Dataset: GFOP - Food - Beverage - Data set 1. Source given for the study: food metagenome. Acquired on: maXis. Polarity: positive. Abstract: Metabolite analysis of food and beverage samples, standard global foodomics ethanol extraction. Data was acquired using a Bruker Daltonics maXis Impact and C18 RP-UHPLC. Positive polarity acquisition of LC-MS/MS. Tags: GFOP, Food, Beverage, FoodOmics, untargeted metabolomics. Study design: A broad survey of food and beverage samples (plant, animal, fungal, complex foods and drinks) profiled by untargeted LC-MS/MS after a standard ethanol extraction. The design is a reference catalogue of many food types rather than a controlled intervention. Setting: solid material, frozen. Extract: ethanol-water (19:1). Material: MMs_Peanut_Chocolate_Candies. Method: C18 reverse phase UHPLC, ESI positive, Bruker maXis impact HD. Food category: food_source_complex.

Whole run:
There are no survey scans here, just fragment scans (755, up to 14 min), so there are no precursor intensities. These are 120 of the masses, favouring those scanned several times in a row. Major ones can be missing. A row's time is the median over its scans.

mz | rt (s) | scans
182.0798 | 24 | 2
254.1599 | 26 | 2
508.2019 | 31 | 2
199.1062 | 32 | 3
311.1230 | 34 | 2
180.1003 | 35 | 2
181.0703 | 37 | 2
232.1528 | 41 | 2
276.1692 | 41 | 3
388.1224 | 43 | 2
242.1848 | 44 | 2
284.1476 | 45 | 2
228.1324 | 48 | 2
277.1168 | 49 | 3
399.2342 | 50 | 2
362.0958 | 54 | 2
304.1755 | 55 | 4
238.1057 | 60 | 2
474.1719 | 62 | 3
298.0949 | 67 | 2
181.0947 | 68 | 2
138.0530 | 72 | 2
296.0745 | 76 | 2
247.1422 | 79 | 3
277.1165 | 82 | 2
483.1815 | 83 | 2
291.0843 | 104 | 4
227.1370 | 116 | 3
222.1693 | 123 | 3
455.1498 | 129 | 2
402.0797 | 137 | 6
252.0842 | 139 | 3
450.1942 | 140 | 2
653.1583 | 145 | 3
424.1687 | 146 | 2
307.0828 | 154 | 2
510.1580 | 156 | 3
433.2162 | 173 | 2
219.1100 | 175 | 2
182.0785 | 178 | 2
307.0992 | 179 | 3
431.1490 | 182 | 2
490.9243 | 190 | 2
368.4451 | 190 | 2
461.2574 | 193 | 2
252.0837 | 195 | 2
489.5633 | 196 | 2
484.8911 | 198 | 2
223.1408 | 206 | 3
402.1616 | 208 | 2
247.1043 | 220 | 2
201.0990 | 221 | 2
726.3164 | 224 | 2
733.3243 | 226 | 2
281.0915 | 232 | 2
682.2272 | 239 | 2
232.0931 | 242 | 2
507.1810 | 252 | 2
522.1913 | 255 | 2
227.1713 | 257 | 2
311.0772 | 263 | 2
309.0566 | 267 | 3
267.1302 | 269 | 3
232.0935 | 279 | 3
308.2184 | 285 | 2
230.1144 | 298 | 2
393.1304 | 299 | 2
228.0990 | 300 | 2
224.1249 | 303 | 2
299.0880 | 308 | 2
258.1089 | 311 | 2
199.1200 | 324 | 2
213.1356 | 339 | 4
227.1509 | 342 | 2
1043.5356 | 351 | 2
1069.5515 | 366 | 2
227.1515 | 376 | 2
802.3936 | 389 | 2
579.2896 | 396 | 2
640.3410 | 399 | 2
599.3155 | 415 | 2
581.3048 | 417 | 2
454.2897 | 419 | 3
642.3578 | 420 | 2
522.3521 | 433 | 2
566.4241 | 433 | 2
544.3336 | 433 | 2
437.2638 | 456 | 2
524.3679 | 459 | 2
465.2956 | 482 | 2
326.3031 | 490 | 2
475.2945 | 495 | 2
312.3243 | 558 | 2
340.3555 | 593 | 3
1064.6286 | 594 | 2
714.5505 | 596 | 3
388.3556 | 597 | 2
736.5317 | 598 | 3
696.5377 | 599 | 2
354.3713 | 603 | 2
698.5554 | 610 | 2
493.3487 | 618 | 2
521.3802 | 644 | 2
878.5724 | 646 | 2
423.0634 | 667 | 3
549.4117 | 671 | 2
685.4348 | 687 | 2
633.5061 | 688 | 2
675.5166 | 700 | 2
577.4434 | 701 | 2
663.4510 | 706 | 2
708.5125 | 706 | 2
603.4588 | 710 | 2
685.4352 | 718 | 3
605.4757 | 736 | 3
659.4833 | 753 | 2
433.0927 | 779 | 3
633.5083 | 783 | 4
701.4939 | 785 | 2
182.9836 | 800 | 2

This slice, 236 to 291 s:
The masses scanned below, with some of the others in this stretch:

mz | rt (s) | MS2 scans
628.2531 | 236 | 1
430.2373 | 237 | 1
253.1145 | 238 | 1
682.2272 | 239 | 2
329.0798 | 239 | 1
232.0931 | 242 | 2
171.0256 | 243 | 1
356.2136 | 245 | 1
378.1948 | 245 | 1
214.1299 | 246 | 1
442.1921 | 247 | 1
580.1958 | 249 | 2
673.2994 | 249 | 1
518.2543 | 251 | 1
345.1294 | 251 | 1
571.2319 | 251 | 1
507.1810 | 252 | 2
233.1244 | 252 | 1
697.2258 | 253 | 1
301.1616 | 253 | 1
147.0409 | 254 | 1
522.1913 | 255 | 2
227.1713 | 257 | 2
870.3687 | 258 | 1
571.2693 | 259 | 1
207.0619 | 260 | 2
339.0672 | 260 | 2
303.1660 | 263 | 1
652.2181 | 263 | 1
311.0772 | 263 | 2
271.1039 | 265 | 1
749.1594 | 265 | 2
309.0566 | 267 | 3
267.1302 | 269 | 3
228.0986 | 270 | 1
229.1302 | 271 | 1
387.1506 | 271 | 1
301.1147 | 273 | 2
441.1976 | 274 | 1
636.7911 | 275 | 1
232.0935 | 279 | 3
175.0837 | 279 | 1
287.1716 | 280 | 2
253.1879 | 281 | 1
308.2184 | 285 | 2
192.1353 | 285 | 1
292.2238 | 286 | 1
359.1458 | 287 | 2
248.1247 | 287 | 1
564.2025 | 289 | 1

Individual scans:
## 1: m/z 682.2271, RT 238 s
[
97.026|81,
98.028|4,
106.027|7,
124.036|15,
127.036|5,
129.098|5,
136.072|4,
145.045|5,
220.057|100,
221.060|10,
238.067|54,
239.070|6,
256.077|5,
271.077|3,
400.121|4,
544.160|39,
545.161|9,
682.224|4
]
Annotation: Likely formula C31H39NO16 ([M+H]+, ion C31H40NO16+). Estimated probability 0.80.
Peak assignments: 682.224 C31H40NO16+ precursor | 544.160 C23H30NO14+ | 400.121 C17H22NO10+ | 220.057 C11H10NO4+

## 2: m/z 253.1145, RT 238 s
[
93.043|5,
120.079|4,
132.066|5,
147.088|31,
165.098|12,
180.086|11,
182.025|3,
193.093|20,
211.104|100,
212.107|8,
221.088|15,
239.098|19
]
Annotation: Losses from the precursor: CH4O to 221.088, C2H2O to 211.104, C2H4O2 to 193.093.

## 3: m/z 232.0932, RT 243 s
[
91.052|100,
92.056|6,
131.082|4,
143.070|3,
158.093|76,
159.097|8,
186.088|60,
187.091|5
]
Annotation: Tentative composition C11H15NNaO3+. Estimated probability 0.55.
Peak assignments: 186.088 C10H13NNaO+ loss of CH2O2 | 158.093 C9H13NNa+ loss of C2H2O3

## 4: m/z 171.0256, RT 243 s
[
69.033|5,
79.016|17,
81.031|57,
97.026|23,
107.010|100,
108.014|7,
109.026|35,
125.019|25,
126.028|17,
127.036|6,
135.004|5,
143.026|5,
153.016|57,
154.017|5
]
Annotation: Tentative composition C5H8NaO5+. Possibly formed in the source. Estimated probability 0.75.
Peak assignments: 127.036 C4H8NaO3+ loss of CO2 | 125.019 C4H6NaO3+ loss of CH2O2 | 109.026 C4H6NaO2+ loss of CH2O3 | 107.010 C4H4NaO2+ loss of CH2O2 + H2O | 97.026 C3H6NaO2+ loss of C2H2O3 | 81.031 C3H6NaO+ loss of C2H2O4 | 79.016 C5H3O+ | 69.033 C4H5O+

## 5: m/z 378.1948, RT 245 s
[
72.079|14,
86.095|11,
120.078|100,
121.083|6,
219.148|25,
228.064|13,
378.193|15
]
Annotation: Fragments with one fitting formula: 86.095 C5H12N+, 72.079 C4H10N+.

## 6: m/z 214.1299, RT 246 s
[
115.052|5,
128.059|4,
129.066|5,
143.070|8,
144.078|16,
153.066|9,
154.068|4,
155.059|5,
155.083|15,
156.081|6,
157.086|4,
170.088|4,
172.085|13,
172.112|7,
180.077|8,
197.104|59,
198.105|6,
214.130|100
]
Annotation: Losses from the precursor: NH3 to 197.104.

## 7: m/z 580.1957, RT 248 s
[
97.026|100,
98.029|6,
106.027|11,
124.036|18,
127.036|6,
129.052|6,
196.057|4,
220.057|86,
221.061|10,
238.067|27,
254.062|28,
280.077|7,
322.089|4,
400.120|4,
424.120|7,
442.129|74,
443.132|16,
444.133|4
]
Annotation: Likely formula C27H33NO13 ([M+H]+, ion C27H34NO13+). Estimated probability 0.85.
Peak assignments: 442.129 C19H24NO11+ | 424.120 C19H22NO10+ | 400.120 C17H22NO10+ | 322.089 C15H16NO7+ | 280.077 C13H14NO6+ | 254.062 C11H12NO6+ | 238.067 C11H12NO5+

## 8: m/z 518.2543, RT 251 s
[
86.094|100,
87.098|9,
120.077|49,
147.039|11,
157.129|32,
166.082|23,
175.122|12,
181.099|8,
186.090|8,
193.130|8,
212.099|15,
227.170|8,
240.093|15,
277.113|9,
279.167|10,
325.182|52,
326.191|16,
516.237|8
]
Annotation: Likely formula C25H35N5O7 ([M+H]+, ion C25H36N5O7+). Estimated probability 0.84. Likely class: Polypeptides.
Peak assignments: 326.191 C12H28N3O7+ | 325.182 C15H25N4O4+ | 279.167 C15H23N2O3+ | 186.090 C12H12NO+ | 181.099 C14H13+ | 175.122 C11H15N2+ | 147.039 C4H7N2O4+

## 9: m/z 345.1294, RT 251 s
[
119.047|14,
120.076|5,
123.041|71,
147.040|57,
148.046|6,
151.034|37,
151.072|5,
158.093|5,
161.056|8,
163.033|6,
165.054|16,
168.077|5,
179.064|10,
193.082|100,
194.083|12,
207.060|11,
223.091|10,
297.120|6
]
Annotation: Tentative composition C19H21O6+. This spectrum alone may not be enough to confirm it. Much of the strong signal is not assigned to this ion.

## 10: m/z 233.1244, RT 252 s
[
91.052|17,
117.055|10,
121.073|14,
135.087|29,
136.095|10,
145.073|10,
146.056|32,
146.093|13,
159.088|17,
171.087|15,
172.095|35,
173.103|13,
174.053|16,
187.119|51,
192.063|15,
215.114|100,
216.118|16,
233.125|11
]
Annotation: Losses from the precursor: H2O to 215.114, CH2O2 to 187.119, C2H4O2 to 173.103. Ranked ion formulas (unconfirmed): C11H18N2NaO2+ 0.18.

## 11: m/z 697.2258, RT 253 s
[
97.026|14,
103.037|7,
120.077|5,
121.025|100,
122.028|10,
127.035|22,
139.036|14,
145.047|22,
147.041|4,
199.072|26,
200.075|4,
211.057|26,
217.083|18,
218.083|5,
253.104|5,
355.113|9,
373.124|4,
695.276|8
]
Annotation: Tentative composition C32H41O17+. A better scan would help confirm this. Much of the strong signal is not assigned to this ion.

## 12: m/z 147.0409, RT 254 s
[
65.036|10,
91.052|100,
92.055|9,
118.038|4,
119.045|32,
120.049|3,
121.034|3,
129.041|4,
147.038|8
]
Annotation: Losses from the precursor: CO to 119.045. Ranked ion formulas (unconfirmed): C7H8NaO2+ 0.10.

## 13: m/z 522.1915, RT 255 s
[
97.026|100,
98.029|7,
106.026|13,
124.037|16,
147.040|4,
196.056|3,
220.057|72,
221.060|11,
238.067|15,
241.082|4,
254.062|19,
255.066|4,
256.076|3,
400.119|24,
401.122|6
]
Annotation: Likely formula C25H31NO11 ([M+H]+, ion C25H32NO11+). Estimated probability 0.96. Likely class: Organooxygen compounds.
Peak assignments: 400.119 C17H22NO10+ | 254.062 C11H12NO6+ | 238.067 C11H12NO5+ | 220.057 C11H10NO4+
Candidates for C25H31NO11 [M+H]+, with the chance of each: O=C(OCC1(O)COC(OC2C(OCCc3ccccc3)OC(CO)C(O)C2O)C1O)c1cccnc1 (in silico): 0.17 | something else: 0.83

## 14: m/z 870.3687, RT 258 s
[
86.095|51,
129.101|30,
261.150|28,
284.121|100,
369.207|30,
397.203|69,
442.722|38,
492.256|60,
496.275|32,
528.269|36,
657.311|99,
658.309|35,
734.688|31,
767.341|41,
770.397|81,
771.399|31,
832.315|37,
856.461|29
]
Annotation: Fragments with one fitting formula: 86.095 C5H12N+. Possible markers: 86.095 (leucine or isoleucine immonium).

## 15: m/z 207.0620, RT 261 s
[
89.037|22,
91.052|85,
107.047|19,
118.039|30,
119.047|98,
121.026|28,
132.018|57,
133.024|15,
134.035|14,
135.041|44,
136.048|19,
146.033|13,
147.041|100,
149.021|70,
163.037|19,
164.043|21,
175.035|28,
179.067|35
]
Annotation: Losses from the precursor: CO to 179.067, CH4O to 175.035, C2H4O2 to 147.041.

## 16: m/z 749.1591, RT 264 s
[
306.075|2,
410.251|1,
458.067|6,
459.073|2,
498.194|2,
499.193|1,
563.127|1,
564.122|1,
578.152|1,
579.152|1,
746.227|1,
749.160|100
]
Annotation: Tentative composition C37H37N2O9S3+. Estimated probability 0.67. Likely class: Benzene and substituted derivatives.

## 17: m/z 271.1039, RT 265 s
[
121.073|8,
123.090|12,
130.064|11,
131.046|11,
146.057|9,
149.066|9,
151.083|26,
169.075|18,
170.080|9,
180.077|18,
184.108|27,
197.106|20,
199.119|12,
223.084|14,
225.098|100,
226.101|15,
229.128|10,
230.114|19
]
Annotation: Likely formula C13H16N2O3 ([M+Na]+, ion C13H16N2NaO3+). Estimated probability 0.84.
Peak assignments: 225.098 C12H14N2NaO+ loss of CH2O2 | 199.119 C11H16N2Na+ loss of C2O3 | 197.106 C13H13N2+ | 184.108 C11H15NNa+ loss of C2HNO3 | 180.077 C11H11NNa+ loss of C2H5NO3 | 169.075 C11H9N2+ | 151.083 C6H12N2NaO+ | 149.066 C6H10N2NaO+ | 146.057 C7H9NNaO+ | 131.046 C7H8NaO+ | 130.064 C9H8N+ | 123.090 C7H11N2+ | 121.073 C5H10N2Na+

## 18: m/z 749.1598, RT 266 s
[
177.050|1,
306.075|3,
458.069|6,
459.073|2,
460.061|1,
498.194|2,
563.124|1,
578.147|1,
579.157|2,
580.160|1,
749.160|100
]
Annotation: Ion formula C37H37N2O9S3+; adduct and structure open. Estimated probability 1.00. Likely class: Benzene and substituted derivatives.
Peak assignments: 749.160 C37H37N2O9S3+ precursor | 177.050 C6H13N2S2+

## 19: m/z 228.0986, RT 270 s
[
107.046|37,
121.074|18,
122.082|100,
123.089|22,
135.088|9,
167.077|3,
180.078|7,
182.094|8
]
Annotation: Tentative composition C14H14NO2+. A better scan would help confirm this. Much of the strong signal is not assigned to this ion.

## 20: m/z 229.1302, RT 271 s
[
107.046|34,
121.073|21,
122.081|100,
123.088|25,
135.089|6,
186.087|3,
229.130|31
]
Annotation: Tentative composition C14H17N2O+. This spectrum alone may not be enough to confirm it. Much of the strong signal is not assigned to this ion.

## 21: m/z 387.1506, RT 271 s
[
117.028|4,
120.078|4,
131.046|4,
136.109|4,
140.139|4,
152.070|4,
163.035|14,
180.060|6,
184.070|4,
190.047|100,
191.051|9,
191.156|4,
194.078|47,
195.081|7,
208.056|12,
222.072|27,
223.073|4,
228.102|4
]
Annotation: Tentative composition C20H23N2O6+. Estimated probability 0.85.
Peak assignments: 194.078 C10H12NO3+ | 190.047 C10H8NO3+ | 117.028 C3H5N2O3+

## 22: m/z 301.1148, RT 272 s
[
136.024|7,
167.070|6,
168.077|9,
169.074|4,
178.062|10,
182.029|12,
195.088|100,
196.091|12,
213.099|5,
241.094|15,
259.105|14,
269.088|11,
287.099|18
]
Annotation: Likely formula C16H16N2O4 ([M+H]+, ion C16H17N2O4+). Estimated probability 1.00. Likely class: Carboxylic acids and derivatives.
Peak assignments: 287.099 C15H15N2O4+ loss of CH2 | 269.088 C15H13N2O3+ loss of CH4O | 259.105 C14H15N2O3+ loss of C2H2O | 241.094 C14H13N2O2+ loss of C2H4O2 | 213.099 C13H13N2O+ loss of C3H4O3 | 195.088 C10H13NO3+• | 182.029 C7H6N2O4+• | 178.062 C13H8N+ | 169.074 C11H9N2+ | 167.070 C9H11O3+
Candidates for C16H16N2O4 [M+H]+, with the chance of each: COC(=O)c1ccc(NC(Cc2ccccc2)C(=O)O)cn1 (in silico): 0.22 | something else: 0.78

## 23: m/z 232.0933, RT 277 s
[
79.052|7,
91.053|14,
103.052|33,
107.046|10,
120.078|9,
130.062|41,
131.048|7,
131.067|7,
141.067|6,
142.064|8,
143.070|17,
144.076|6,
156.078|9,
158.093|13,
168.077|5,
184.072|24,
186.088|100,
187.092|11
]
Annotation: Likely formula C13H13NO3 ([M+H]+, ion C13H14NO3+). Estimated probability 0.92. Likely class: Carboxylic acids and derivatives.
Peak assignments: 186.088 C12H12NO+ loss of CH2O2 | 156.078 C11H10N+ loss of C2H4O3 | 142.064 C10H8N+ loss of C3H6O3 | 131.048 C9H7O+ | 91.053 C7H7+
Candidates for C13H13NO3 [M+H]+, with the chance of each: 2-(furan-2-ylamino)-3-phenylpropanoic acid, O=C(O)C(Cc1ccccc1)Nc1ccco1: 0.14 | O=C(O)C(Cc1ccccc1)N1CC=CC1=O (in silico): 0.14 | 2-(but-3-ynoylamino)-3-phenylpropanoic acid, C#CCC(=O)NC(Cc1ccccc1)C(=O)O: 0.03 | something else: 0.69

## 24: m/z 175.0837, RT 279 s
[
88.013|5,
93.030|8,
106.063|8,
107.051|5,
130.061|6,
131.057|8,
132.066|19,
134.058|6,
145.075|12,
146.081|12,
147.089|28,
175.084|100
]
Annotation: Losses from the precursor: CO to 147.089. Fragments with one fitting formula: 146.081 C6H12NO3+.

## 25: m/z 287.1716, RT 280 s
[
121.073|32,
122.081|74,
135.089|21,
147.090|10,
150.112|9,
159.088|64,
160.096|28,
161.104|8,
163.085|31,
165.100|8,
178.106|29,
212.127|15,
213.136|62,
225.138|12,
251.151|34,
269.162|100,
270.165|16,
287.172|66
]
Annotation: Losses from the precursor: H2O to 269.162, 2 H2O to 251.151. Fragments with one fitting formula: 150.112 C6H16NO3+, 147.090 C9H11N2+.

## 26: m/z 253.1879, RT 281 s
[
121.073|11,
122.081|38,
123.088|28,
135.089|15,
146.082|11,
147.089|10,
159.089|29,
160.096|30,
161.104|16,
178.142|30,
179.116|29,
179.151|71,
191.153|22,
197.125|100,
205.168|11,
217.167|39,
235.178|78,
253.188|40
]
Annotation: Tentative composition C14H25N2O2+. This spectrum alone may not be enough to confirm it. Much of the strong signal is not assigned to this ion.

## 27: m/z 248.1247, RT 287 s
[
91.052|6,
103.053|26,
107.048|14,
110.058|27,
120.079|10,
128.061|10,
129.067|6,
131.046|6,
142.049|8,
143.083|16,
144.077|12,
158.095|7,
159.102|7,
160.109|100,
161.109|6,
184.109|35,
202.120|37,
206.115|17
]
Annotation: Likely formula C14H17NO3 ([M+H]+, ion C14H18NO3+). Estimated probability 0.94. Likely class: Carboxylic acids and derivatives.
Peak assignments: 206.115 C12H16NO2+ loss of C2H2O | 202.120 C13H16NO+ loss of CH2O2 | 184.109 C13H14N+ loss of CH2O2 + H2O | 158.095 C11H12N+ loss of C3H6O3 | 143.083 C11H11+ | 142.049 C6H8NO3+ | 128.061 C10H8+• | 120.079 C8H10N+ | 107.048 C7H7O+ | 103.053 C8H7+
Candidates for C14H17NO3 [M+H]+, with the chance of each: 2-(4-oxopent-2-en-2-ylamino)-3-phenylpropanoic acid, CC(=O)C=C(C)NC(Cc1ccccc1)C(=O)O: 0.44 | something else: 0.56

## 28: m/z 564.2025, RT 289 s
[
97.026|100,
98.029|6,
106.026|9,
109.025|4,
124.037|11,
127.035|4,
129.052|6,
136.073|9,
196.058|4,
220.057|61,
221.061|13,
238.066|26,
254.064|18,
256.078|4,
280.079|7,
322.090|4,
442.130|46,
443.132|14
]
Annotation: Tentative composition C27H34NO12+. Estimated probability 0.62.
Peak assignments: 442.130 C19H24NO11+ | 322.090 C15H16NO7+ | 280.079 C13H14NO6+ | 256.078 C11H14NO6+ | 254.064 C11H12NO6+ | 220.057 C11H10NO4+ | 136.073 C8H10NO+

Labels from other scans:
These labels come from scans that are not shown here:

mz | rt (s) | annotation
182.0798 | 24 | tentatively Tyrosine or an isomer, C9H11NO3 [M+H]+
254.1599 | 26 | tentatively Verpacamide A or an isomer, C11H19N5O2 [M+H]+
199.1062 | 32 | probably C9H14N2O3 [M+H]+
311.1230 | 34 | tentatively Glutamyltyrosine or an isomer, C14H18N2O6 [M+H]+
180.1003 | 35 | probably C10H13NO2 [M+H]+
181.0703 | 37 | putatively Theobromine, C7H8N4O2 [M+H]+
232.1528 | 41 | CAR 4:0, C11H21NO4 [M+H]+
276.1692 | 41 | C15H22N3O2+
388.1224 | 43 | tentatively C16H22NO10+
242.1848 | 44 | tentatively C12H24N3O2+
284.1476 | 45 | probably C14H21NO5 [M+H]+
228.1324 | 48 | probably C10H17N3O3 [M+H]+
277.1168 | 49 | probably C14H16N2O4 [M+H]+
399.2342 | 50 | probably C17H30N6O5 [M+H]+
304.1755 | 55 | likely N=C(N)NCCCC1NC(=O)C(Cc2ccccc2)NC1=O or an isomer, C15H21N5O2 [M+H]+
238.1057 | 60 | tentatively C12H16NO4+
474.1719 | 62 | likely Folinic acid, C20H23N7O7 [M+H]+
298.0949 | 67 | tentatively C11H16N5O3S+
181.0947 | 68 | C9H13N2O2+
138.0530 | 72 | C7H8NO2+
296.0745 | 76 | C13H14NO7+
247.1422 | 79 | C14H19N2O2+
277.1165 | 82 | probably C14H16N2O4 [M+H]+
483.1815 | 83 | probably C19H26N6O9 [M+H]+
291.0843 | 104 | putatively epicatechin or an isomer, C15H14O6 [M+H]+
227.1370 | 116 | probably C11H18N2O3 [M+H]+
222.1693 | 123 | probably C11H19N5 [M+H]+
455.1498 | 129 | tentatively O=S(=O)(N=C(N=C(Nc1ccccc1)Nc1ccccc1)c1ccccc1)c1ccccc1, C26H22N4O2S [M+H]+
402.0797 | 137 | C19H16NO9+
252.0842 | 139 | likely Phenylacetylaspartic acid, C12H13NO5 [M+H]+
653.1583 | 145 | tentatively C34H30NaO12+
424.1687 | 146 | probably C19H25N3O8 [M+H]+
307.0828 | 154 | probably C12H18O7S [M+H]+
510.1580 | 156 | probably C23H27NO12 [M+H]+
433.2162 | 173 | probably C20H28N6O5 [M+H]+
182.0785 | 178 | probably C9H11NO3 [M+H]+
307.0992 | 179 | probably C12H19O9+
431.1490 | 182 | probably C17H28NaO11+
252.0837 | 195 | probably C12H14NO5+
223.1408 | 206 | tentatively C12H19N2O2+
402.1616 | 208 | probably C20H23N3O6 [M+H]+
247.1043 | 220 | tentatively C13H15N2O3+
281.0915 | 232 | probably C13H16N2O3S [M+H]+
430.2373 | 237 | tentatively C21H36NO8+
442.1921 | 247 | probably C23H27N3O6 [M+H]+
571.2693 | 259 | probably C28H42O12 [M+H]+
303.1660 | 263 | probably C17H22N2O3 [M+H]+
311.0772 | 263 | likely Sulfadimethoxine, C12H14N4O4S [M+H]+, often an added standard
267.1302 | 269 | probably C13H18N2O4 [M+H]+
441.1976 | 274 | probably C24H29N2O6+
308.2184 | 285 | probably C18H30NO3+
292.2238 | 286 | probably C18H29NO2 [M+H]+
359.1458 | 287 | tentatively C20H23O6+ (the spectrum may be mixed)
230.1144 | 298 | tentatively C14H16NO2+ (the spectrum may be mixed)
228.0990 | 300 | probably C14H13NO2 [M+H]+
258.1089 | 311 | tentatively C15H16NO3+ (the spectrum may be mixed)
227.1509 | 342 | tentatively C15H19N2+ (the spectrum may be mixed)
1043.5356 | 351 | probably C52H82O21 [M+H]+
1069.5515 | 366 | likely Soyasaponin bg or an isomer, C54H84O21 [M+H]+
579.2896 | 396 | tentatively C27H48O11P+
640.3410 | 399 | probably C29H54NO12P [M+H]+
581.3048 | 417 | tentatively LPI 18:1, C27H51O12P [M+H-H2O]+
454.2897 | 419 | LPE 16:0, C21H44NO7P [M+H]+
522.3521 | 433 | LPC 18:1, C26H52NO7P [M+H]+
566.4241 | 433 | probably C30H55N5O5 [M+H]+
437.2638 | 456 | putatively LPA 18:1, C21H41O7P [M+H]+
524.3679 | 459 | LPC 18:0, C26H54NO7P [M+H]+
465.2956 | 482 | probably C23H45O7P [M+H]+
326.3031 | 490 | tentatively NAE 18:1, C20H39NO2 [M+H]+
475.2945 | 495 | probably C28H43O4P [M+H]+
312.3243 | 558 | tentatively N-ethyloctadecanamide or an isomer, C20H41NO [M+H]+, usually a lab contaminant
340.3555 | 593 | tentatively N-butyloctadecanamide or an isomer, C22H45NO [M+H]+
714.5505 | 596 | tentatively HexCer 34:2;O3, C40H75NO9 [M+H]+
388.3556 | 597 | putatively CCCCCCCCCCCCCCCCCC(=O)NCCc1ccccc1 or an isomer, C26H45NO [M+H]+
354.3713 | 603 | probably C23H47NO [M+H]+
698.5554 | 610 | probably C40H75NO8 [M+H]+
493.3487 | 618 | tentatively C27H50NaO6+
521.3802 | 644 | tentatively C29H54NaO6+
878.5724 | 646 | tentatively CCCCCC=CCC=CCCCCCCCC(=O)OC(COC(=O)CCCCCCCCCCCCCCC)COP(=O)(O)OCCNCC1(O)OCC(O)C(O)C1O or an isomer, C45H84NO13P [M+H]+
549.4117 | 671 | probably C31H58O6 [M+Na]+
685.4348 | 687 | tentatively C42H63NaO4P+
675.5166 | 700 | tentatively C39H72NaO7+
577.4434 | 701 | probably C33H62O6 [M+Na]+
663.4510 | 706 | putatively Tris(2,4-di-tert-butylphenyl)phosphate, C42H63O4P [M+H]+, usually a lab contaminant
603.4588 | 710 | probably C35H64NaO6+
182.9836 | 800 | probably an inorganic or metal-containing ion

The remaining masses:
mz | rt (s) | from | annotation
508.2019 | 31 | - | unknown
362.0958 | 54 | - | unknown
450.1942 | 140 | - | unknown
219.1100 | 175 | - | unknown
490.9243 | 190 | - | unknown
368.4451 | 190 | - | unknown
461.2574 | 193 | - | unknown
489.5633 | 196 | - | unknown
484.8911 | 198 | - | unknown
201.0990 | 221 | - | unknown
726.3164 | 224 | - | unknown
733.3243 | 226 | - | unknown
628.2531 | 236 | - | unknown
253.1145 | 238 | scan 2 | unknown
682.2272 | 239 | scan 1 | probably C31H39NO16 [M+H]+
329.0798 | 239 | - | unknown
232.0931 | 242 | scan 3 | tentatively C11H15NNaO3+
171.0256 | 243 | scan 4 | tentatively C5H8NaO5+
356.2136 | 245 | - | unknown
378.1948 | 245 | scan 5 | unknown
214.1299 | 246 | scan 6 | unknown
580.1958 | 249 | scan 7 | probably C27H33NO13 [M+H]+
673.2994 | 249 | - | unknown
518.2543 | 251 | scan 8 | probably C25H35N5O7 [M+H]+
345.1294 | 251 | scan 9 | tentatively C19H21O6+ (the spectrum may be mixed)
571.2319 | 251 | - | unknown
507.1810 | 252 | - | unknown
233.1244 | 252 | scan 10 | unknown
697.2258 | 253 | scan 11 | tentatively C32H41O17+ (the spectrum may be mixed)
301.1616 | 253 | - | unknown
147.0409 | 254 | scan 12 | unknown
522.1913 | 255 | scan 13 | probably C25H31NO11 [M+H]+
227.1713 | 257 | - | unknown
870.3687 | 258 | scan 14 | unknown
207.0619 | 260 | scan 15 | unknown
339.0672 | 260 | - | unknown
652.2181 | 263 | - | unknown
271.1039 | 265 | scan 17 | probably C13H16N2O3 [M+Na]+
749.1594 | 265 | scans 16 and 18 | tentatively C37H37N2O9S3+
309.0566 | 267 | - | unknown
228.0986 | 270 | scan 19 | tentatively C14H14NO2+ (the spectrum may be mixed)
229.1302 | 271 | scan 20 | tentatively C14H17N2O+ (the spectrum may be mixed)
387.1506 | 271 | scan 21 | tentatively C20H23N2O6+
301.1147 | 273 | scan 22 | probably C16H16N2O4 [M+H]+
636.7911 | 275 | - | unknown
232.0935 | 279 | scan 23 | probably C13H13NO3 [M+H]+
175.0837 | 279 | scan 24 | unknown
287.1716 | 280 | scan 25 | unknown
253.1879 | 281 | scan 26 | tentatively C14H25N2O2+ (the spectrum may be mixed)
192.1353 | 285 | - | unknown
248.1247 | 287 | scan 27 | probably C14H17NO3 [M+H]+
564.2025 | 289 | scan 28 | tentatively C27H34NO12+
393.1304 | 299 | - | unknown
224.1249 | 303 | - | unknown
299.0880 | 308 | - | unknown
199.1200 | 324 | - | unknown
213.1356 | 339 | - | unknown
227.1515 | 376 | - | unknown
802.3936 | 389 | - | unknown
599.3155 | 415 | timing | probably [M+H]+ of the molecule that gives 581.3048 (tentatively LPI 18:1)
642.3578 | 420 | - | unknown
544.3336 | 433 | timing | probably [M+Na]+ of the molecule that gives 522.3521 (LPC 18:1)
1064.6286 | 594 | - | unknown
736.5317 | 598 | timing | probably [M+Na]+ of the molecule that gives 714.5505 (tentatively HexCer 34:2;O3)
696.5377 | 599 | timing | probably [M+H-H2O]+ of the molecule that gives 714.5505 (tentatively HexCer 34:2;O3)
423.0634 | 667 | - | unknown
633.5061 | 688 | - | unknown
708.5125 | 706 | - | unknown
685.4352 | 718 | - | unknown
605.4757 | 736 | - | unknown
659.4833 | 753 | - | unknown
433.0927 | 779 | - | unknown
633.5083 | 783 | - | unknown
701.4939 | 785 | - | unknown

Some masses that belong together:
- At 417 s, 2 masses probably come from one molecule, tentatively LPI 18:1 (C27H51O12P): 581.3048 [M+H-H2O]+ and 599.3155 [M+H]+.
- At 433 s, 2 masses probably come from one molecule, LPC 18:1 (C26H52NO7P): 522.3521 [M+H]+ and 544.3336 [M+Na]+.
- At 596 s, 3 masses probably come from one molecule, tentatively HexCer 34:2;O3 (C40H75NO9): 714.5505 [M+H]+, 736.5317 [M+Na]+ and 696.5377 [M+H-H2O]+.